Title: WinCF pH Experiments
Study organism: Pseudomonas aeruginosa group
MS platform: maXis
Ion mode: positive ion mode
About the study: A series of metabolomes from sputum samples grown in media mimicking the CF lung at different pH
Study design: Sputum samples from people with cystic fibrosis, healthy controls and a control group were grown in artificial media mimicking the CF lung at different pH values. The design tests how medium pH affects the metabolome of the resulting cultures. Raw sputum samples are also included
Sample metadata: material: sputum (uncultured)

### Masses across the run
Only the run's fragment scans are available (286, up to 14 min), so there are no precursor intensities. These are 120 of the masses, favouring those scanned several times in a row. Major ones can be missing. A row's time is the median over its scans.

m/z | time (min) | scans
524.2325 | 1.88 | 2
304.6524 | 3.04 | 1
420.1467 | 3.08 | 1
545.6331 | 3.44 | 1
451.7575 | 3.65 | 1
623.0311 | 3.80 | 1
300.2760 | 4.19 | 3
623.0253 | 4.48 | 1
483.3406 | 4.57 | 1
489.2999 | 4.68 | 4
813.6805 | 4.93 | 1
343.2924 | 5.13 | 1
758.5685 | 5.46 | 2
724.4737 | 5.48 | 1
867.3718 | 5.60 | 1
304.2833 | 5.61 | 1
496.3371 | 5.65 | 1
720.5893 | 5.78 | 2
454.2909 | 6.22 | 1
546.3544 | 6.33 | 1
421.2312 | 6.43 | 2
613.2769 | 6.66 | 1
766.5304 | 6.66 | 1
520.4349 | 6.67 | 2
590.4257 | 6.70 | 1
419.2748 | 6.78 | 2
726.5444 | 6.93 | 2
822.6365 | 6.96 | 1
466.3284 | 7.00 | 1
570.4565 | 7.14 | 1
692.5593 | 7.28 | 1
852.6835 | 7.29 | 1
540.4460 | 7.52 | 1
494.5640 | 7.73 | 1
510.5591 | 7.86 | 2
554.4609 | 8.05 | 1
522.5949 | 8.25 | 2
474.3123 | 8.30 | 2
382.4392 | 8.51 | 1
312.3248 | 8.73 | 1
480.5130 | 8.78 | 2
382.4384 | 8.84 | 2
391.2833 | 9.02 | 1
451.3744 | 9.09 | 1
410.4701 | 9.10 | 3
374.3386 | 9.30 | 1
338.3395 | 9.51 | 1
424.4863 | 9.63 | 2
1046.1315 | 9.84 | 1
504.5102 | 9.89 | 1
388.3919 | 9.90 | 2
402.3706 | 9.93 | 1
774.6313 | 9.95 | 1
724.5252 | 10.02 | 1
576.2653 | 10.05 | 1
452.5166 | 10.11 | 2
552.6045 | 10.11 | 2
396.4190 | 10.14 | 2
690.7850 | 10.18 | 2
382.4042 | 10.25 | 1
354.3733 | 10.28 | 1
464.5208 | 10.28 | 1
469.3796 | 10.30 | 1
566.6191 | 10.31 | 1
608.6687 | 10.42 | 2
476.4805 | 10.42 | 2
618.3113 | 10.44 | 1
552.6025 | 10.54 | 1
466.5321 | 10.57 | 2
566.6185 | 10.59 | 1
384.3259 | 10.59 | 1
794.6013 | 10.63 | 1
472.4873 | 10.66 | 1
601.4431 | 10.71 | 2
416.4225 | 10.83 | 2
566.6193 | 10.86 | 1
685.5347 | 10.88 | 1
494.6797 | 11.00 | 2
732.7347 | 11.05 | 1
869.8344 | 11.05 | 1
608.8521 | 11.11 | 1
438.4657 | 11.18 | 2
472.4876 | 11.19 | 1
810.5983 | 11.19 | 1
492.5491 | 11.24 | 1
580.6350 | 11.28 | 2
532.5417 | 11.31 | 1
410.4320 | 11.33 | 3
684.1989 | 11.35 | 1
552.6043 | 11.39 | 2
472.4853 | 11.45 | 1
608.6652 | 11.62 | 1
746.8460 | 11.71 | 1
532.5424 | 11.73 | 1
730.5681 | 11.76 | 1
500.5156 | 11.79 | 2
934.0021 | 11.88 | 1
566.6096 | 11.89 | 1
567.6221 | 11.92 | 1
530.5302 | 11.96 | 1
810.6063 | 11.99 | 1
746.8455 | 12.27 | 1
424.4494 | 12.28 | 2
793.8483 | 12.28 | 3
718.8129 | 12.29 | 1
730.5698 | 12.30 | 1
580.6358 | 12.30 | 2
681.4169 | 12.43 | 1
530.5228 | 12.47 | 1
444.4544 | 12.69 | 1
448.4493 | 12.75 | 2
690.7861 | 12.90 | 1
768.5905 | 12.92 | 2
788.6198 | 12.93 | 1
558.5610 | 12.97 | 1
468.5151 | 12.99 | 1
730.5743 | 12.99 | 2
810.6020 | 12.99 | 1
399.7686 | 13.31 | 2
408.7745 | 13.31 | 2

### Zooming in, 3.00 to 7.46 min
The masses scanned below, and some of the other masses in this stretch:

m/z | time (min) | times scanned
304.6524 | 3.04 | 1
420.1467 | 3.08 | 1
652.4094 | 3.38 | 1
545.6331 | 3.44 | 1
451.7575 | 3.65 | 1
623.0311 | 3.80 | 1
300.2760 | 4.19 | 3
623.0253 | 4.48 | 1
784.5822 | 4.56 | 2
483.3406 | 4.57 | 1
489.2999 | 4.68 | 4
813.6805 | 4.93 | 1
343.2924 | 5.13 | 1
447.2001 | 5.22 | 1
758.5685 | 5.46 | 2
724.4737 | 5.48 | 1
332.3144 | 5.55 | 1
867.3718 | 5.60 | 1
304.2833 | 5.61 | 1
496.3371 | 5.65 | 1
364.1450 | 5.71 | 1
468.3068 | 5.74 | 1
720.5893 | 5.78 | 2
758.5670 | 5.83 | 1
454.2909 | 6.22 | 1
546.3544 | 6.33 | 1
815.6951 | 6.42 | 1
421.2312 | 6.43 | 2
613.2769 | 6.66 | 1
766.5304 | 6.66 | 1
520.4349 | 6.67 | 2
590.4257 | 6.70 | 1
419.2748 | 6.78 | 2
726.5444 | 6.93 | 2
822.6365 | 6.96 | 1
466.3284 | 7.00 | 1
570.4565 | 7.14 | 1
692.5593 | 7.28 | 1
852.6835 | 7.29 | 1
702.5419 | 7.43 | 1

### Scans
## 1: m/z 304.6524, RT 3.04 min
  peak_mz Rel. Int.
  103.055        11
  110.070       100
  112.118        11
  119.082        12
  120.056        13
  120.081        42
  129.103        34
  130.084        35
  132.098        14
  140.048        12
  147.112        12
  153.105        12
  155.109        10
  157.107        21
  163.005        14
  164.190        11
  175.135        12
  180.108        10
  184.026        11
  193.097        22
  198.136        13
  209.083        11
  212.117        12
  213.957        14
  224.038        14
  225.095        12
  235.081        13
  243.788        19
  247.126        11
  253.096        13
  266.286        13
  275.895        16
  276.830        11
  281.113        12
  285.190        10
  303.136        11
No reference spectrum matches. No formula scored well. Low-mass fragments fit 103.055 C8H7+.

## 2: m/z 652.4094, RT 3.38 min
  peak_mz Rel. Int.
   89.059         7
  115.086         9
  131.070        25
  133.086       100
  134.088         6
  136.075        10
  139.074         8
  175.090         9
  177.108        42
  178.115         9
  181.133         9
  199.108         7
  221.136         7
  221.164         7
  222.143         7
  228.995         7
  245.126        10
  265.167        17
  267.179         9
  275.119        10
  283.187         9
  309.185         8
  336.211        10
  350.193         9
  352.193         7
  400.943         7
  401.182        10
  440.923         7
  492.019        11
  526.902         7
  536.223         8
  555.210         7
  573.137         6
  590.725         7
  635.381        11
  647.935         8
Assigned product ions: 635.381 C28H59O15+, 309.185 C21H25O2+, 267.179 C12H27O6+, 133.086 C6H13O3+, 131.070 C6H11O3+, 89.059 C4H9O2+. [M+NH4]+ of C28H58O15, probably HO-PEG14-OH, OCCOCCOCCOCCOCCOCCOCCOCCOCCOCCOCCOCCOCCOCCO.
Ranked candidates for C28H58O15 [M+NH4]+:
- HO-PEG14-OH, OCCOCCOCCOCCOCCOCCOCCOCCOCCOCCOCCOCCOCCOCCO: 85%
- not listed: 15%

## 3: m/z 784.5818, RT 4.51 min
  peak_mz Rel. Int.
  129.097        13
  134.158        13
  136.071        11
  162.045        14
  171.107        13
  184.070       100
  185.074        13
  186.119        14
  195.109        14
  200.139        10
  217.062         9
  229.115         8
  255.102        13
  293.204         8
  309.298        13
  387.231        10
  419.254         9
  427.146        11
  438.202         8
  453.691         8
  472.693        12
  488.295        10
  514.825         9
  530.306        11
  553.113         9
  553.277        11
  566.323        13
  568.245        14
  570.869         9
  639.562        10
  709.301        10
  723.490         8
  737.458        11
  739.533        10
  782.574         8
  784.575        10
Ion formula probably C44H83NO8P+.

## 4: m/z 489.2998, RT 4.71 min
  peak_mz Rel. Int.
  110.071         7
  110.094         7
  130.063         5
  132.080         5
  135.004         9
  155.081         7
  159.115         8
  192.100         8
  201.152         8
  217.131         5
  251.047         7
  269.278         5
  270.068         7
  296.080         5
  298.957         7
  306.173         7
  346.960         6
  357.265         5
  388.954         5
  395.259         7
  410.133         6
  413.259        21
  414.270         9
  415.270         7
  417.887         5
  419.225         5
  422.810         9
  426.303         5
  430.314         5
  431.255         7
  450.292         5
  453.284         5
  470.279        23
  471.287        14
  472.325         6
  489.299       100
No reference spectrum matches. No formula scored well. Precursor loses H2O to 471.287, C2H5NO2 to 414.270.

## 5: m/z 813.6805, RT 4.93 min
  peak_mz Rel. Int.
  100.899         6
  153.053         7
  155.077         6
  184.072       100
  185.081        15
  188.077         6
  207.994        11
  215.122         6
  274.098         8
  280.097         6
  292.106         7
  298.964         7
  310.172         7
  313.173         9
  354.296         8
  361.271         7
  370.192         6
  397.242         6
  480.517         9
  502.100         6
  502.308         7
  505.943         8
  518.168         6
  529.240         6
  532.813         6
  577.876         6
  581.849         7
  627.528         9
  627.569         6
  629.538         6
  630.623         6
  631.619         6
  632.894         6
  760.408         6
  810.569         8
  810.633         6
SM 42:2;O2, C47H93N2O6P, [M+H]+; sphingomyelin by its class-specific fragments.

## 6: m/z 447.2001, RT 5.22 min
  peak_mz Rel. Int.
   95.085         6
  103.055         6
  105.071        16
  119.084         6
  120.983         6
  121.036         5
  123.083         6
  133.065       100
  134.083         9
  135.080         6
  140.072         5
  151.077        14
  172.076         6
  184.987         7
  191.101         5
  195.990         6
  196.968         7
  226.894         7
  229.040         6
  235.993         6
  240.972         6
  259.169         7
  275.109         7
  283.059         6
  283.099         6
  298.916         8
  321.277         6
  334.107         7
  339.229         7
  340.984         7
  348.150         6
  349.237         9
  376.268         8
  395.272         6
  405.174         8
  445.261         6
Ion formula probably C24H31O8+.

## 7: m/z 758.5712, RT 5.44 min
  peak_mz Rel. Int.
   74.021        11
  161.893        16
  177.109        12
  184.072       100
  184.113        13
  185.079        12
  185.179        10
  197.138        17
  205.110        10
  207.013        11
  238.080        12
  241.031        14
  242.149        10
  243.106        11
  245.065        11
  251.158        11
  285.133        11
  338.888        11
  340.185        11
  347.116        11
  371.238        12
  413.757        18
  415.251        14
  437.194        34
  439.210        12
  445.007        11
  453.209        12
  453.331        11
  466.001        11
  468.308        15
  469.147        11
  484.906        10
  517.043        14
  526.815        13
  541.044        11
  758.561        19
Lipid: PC 34:2 (C42H80NO8P, [M+H]+). Sum composition; the individual chains are not resolved.

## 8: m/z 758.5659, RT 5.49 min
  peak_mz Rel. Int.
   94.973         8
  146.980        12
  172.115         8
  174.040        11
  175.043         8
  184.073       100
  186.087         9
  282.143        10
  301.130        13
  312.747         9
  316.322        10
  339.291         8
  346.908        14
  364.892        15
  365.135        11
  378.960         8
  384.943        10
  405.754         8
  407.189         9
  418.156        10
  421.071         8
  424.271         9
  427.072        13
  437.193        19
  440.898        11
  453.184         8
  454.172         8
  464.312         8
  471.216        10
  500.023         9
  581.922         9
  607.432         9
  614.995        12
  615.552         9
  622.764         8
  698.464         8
Probably PC 34:2, C42H80NO8P, as [M+H]+. This scan alone may not settle the call.

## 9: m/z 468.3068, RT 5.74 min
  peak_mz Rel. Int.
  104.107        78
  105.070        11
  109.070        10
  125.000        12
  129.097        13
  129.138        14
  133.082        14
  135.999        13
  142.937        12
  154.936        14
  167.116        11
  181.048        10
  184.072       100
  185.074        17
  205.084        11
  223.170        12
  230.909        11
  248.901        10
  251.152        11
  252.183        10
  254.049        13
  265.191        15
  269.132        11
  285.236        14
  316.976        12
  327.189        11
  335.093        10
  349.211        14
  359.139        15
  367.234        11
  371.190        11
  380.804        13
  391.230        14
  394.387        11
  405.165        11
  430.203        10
Level 3: LPC 14:0 | C22H46NO7P | [M+H]+.

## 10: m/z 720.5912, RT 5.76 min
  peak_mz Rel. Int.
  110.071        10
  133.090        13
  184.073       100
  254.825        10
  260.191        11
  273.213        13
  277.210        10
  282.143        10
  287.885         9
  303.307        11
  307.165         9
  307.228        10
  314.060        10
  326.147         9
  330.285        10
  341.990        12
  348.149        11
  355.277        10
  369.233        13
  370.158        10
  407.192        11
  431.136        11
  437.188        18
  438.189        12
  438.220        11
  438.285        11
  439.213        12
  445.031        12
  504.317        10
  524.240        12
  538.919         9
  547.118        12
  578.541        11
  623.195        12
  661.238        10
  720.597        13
Level 3: PC O-32:0 | C40H82NO7P | [M+H]+. Sum composition; the individual chains are not resolved.

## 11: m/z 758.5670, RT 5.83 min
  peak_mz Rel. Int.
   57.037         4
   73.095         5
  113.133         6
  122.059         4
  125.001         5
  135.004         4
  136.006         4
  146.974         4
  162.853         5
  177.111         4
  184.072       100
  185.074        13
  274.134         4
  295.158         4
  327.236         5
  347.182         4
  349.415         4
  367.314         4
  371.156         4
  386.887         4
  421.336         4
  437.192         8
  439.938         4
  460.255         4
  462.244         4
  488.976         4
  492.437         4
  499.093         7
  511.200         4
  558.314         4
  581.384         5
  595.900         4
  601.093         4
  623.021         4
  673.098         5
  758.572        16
Peaks explained: 347.182 C13H32O8P+, 125.001 C2H6O4P+, 113.133 C8H17+. phosphatidylcholine; PC 34:2; C42H80NO8P; [M+H]+.

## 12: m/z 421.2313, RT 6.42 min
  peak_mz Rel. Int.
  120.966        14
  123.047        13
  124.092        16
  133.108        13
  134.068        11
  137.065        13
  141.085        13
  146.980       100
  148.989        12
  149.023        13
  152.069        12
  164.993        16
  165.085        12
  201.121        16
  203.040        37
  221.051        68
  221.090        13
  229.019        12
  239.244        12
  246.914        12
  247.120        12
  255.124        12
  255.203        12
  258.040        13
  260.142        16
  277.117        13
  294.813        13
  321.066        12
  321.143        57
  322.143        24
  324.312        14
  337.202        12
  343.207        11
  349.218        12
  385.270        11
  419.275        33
Ion formula probably C18H39NaO7P+. Much of the strong signal is not assigned to this ion.

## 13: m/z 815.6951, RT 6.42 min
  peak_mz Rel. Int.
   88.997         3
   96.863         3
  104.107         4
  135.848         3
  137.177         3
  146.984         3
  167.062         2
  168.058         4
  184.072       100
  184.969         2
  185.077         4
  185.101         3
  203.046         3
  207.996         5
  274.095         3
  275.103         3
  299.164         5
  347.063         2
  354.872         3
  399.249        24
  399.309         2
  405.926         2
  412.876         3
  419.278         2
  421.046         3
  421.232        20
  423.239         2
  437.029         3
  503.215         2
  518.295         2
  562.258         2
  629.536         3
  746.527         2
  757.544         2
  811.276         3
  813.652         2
Probably SM 42:1;O2, C47H95N2O6P, as [M+H]+.

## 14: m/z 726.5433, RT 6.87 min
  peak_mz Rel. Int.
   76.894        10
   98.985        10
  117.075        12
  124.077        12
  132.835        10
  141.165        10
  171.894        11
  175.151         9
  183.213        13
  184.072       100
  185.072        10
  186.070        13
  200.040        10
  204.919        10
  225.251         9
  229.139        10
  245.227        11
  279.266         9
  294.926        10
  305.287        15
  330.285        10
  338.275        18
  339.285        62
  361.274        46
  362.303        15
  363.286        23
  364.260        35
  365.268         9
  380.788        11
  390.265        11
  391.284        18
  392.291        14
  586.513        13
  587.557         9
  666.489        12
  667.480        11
Ion formula probably C41H77NO7P+.

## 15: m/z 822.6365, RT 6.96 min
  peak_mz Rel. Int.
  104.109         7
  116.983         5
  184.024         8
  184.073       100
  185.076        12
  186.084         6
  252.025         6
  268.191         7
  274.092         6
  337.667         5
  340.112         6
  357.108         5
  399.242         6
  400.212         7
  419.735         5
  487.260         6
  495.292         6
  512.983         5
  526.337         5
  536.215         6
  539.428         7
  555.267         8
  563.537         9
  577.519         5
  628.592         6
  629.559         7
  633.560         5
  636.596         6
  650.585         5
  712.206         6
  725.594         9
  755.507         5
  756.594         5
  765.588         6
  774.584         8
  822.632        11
Level 3: PC O-40:5 | C48H88NO7P | [M+H]+.

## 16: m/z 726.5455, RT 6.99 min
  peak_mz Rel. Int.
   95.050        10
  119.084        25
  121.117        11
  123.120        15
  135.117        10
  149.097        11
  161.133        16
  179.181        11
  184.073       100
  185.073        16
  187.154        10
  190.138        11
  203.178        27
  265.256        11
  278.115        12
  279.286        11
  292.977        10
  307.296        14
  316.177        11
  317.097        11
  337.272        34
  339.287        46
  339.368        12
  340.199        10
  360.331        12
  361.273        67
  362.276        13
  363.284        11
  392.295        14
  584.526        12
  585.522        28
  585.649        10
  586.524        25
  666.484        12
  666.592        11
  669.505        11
Ion formula probably C41H77NO7P+. Likely class: Glycerophospholipids.

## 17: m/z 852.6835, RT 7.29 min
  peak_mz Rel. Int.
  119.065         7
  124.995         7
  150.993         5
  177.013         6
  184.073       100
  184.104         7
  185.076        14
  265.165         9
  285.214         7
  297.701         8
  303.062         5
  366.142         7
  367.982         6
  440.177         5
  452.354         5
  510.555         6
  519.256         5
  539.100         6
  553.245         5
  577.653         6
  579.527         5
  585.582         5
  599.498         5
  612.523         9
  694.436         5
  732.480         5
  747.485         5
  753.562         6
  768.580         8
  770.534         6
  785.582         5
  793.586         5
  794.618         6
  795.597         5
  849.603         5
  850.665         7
Peaks explained: 585.582 C37H77O4+, 452.354 C30H46NO2+, 303.062 C12H16O7P+. Level 3: PC O-42:4 | C50H94NO7P | [M+H]+. Only the total of carbons and double bonds is known.

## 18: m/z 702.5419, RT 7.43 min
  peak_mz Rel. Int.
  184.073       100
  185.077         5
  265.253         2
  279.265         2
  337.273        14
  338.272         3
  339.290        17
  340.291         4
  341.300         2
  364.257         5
Fragments: 339.290 C21H39O3+, 337.273 C21H37O3+. Ion formula C39H77NO7P+; adduct and structure open.

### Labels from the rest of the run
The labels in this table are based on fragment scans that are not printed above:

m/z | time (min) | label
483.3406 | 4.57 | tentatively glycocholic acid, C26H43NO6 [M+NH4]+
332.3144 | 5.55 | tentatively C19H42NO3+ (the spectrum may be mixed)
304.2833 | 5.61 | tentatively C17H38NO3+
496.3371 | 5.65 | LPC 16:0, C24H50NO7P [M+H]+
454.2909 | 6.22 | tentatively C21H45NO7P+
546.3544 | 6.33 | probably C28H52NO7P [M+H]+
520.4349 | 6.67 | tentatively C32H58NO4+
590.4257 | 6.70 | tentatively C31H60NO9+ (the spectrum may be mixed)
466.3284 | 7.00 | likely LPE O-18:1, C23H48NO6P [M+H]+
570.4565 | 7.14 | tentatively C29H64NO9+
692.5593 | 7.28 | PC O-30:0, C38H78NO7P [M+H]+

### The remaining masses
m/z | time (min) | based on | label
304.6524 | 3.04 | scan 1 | unassigned
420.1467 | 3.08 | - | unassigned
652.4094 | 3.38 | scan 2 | likely HO-PEG14-OH, C28H58O15 [M+NH4]+, usually a lab contaminant
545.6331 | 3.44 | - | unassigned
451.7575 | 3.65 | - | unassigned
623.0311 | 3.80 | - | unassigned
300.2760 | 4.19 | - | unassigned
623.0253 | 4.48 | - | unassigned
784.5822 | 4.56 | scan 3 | tentatively C44H83NO8P+
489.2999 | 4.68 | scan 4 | unassigned
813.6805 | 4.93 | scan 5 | SM 42:2;O2, C47H93N2O6P [M+H]+
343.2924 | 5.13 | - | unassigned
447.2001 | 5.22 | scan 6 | tentatively C24H31O8+
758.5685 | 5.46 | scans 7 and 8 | PC 34:2, C42H80NO8P [M+H]+
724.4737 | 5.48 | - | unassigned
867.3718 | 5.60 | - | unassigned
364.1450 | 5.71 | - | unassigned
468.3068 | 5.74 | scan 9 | LPC 14:0, C22H46NO7P [M+H]+
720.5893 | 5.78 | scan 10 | PC O-32:0, C40H82NO7P [M+H]+
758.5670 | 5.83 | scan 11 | PC 34:2, C42H80NO8P [M+H]+
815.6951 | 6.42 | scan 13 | likely SM 42:1;O2, C47H95N2O6P [M+H]+
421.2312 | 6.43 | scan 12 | tentatively C18H39NaO7P+ (the spectrum may be mixed)
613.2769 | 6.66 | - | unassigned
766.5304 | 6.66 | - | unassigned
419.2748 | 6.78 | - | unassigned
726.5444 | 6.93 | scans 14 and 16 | tentatively C41H77NO7P+
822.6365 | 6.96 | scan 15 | PC O-40:5, C48H88NO7P [M+H]+
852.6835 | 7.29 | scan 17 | PC O-42:4, C50H94NO7P [M+H]+
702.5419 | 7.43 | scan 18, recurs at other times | C39H77NO7P+ (perhaps background, or a peak's tail)